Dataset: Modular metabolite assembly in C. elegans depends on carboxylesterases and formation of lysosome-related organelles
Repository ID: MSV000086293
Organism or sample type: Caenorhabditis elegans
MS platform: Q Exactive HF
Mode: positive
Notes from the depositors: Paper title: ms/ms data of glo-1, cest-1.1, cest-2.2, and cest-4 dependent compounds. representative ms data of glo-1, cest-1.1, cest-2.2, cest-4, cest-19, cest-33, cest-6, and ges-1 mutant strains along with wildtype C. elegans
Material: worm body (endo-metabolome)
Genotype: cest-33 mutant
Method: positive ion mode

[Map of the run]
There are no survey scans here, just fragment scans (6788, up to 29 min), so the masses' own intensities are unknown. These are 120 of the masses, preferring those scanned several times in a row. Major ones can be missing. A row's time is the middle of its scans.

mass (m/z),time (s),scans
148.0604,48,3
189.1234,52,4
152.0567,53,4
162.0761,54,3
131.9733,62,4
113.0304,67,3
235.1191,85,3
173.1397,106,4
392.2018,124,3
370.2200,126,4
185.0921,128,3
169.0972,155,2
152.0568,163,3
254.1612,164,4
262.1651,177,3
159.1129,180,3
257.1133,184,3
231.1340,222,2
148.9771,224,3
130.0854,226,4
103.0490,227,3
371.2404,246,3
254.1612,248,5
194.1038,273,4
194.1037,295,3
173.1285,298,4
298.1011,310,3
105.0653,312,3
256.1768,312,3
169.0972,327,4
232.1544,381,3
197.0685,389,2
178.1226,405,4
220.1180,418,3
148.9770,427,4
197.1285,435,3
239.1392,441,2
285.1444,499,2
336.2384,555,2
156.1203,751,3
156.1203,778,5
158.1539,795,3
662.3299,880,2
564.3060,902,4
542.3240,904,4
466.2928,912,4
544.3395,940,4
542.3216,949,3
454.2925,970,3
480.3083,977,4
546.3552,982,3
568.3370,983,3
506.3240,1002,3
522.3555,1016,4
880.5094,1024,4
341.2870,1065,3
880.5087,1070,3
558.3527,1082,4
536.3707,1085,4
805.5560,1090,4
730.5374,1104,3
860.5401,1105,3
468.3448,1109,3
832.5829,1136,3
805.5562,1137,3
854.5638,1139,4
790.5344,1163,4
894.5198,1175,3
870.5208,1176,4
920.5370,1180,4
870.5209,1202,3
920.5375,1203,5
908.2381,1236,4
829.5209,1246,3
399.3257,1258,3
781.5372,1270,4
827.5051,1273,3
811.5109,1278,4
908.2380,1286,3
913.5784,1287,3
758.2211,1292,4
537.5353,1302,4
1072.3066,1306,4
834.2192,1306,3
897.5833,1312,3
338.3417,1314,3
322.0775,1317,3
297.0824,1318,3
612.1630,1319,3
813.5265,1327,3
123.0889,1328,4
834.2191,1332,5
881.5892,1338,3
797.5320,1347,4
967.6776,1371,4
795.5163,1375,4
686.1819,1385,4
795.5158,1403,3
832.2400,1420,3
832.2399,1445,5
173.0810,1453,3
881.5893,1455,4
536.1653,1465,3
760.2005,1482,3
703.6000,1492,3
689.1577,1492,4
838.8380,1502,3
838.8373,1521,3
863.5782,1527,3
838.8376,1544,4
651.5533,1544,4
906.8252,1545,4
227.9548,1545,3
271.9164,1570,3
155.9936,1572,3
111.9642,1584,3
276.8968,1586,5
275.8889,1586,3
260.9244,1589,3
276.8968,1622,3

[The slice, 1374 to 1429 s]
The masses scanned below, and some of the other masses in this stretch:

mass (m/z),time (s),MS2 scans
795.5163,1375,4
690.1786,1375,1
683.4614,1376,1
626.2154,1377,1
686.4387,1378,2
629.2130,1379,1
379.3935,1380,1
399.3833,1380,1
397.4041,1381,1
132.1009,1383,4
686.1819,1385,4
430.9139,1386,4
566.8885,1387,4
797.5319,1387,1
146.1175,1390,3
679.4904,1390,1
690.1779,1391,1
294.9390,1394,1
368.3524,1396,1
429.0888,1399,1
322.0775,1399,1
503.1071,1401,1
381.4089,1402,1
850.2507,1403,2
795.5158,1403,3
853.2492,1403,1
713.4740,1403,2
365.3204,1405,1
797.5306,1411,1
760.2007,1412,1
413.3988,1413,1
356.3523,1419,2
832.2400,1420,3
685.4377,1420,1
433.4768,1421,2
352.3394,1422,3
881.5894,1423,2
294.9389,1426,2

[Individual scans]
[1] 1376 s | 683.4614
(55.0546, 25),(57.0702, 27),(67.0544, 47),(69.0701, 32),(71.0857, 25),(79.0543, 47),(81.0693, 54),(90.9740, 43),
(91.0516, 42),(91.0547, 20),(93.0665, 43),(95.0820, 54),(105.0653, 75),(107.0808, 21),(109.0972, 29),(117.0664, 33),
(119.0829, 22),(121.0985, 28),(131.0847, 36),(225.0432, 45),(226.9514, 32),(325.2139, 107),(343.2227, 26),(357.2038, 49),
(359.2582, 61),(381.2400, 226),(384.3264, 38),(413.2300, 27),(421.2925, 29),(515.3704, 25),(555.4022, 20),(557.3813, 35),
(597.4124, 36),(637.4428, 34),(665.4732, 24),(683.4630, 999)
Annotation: By mass alone: 131.0847 C10H11+, 107.0808 C3H11N2O2+, 105.0653 C3H9N2O2+, 81.0693 C6H9+. No formula scored well. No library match.

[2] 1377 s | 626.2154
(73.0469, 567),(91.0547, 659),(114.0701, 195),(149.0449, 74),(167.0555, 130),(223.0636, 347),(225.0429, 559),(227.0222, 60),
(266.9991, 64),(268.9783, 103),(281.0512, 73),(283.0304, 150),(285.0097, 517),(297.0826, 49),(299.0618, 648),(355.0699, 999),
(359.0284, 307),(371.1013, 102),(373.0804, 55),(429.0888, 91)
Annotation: Reads as siloxane background ion. Estimated probability 0.95.

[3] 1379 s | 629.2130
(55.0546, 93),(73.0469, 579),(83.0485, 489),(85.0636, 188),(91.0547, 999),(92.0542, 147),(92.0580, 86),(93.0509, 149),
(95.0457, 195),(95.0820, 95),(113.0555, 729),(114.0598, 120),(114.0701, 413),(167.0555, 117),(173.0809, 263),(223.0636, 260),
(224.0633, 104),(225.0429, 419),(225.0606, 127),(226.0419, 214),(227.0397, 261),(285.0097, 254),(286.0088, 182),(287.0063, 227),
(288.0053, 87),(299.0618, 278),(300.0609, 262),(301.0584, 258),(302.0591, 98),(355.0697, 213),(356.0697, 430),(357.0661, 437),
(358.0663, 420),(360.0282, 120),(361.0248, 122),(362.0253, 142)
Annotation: By mass alone: 173.0809 C9H9N4+, 167.0555 C6H7N4O2+, 83.0485 C5H7O+. No formula scored well. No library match.

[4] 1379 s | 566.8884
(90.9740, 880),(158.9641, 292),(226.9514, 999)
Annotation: Reads as salt cluster ion. Estimated probability 0.80.

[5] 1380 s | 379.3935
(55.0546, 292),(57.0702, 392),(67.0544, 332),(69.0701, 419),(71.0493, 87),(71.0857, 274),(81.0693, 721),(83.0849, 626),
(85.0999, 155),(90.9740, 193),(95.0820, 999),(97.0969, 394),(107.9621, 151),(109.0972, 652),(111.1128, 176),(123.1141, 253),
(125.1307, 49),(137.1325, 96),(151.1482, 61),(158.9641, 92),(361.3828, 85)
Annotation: Ion formula probably C26H51O+. This ion alone may not settle the call. Estimated probability 0.84.

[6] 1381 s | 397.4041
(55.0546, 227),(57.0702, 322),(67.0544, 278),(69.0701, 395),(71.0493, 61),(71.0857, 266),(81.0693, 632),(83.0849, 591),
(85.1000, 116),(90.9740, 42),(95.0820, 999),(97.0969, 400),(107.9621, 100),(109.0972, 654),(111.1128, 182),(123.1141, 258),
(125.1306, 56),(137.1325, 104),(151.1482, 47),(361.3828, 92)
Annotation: Ion formula probably C26H53O2+. This ion alone may not settle the call. Estimated probability 0.79.

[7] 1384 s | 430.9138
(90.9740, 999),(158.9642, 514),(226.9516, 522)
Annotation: Reads as salt cluster ion. Estimated probability 0.84.

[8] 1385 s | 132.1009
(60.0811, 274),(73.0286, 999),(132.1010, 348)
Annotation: Assigned product ions: 73.0286 C3H5O2+, 60.0811 C3H10N+. C6H14NO2+; most likely C6H13NO2 as [M+H]+. No structure assigned. Estimated probability 0.77.

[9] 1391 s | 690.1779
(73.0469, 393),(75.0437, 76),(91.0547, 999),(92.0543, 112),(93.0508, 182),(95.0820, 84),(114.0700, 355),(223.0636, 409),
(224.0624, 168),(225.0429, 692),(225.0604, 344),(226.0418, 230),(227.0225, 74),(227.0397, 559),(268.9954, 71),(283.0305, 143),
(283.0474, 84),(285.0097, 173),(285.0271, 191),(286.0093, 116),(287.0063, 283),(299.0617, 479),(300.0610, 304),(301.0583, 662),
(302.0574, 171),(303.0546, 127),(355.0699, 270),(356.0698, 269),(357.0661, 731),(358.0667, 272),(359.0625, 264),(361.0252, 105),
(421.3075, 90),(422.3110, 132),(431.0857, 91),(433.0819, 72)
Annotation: By mass alone: 75.0437 C3H7O2+. No formula scored well. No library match.

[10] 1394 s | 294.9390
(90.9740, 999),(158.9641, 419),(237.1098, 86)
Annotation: Reads as salt cluster ion. Estimated probability 0.80.

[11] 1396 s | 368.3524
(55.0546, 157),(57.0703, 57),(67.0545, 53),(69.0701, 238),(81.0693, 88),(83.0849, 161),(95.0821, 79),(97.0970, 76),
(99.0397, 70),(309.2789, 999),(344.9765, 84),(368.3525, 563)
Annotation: By mass alone: 83.0849 C6H11+, 81.0693 C6H9+. No formula scored well. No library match.

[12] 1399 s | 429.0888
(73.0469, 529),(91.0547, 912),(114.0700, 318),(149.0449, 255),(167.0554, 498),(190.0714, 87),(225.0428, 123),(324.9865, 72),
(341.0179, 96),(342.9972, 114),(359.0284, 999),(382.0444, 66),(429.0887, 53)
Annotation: Reads as siloxane background ion. Estimated probability 0.95.

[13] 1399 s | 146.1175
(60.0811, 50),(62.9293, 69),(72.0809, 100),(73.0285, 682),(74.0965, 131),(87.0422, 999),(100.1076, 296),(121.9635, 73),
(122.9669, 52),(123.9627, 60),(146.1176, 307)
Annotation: Fragments: 74.0965 C4H12N+, 73.0285 C3H5O2+, 72.0809 C4H10N+, 60.0811 C3H10N+. The ion is C7H16NO2+. Some main peaks are unassigned, so the spectrum may be mixed.

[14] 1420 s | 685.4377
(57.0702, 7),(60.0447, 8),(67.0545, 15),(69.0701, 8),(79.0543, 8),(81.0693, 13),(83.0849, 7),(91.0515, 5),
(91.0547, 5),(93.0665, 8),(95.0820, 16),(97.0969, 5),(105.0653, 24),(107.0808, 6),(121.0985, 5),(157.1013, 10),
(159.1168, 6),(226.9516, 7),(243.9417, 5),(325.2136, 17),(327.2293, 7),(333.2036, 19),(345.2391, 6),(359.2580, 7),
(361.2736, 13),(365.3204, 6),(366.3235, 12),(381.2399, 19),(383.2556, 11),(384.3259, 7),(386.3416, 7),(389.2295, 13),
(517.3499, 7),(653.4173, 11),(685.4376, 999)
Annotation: By mass alone: 107.0808 C3H11N2O2+, 105.0653 C3H9N2O2+, 83.0849 C6H11+, 81.0693 C6H9+. No formula scored well. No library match.

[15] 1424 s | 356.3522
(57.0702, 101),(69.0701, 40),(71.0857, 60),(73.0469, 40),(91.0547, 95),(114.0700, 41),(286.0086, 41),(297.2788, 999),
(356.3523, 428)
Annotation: Ion formula probably C22H46NO2+. This spectrum alone may not be enough to confirm it.

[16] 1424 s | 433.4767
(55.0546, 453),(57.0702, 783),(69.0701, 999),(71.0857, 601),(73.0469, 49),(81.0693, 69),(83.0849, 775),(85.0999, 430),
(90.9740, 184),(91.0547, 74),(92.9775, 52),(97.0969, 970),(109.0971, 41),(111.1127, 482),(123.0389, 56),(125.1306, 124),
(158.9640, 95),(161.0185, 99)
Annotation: By mass alone: 83.0849 C6H11+, 81.0693 C6H9+. No formula scored well. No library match.

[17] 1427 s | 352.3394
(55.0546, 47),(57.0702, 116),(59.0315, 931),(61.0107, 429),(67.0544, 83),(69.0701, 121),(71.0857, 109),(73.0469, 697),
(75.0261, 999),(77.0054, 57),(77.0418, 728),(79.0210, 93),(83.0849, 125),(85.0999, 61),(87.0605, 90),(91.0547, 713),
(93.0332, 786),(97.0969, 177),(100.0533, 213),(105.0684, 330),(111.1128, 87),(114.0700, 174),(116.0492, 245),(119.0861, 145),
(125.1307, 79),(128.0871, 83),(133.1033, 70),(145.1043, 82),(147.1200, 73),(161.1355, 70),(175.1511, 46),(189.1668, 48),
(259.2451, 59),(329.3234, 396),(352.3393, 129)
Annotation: By mass alone: 93.0332 C6H5O+, 83.0849 C6H11+. No formula scored well. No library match.

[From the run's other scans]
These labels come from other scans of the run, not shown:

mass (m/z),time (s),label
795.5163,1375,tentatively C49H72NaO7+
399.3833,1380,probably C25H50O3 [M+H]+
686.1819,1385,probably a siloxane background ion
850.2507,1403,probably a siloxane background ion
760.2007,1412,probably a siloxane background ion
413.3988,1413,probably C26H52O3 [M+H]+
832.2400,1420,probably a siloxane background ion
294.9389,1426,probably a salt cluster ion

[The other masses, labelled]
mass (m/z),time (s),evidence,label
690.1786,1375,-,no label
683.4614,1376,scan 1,no label
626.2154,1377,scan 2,probably a siloxane background ion
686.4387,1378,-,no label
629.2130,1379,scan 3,no label
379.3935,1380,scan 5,tentatively C26H51O+
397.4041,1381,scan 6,tentatively C26H53O2+
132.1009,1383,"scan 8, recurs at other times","probably C6H13NO2 [M+H]+ (perhaps background, or a peak's tail)"
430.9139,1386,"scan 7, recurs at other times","probably a salt cluster ion (perhaps background, or a peak's tail)"
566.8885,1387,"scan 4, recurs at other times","probably a salt cluster ion (perhaps background, or a peak's tail)"
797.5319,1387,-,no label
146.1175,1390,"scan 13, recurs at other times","probably C7H16NO2+ (the spectrum may be mixed) (perhaps background, or a peak's tail)"
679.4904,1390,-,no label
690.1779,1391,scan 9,no label
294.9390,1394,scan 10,probably a salt cluster ion
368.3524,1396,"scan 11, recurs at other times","no label (perhaps background, or a peak's tail)"
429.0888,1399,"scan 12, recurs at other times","probably a siloxane background ion (perhaps background, or a peak's tail)"
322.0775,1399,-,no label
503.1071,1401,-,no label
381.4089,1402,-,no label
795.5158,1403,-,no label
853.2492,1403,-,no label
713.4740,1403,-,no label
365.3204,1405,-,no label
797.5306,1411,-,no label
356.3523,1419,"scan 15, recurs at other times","tentatively C22H46NO2+ (perhaps background, or a peak's tail)"
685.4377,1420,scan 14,no label
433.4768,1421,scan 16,no label
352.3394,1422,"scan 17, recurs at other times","no label (perhaps background, or a peak's tail)"
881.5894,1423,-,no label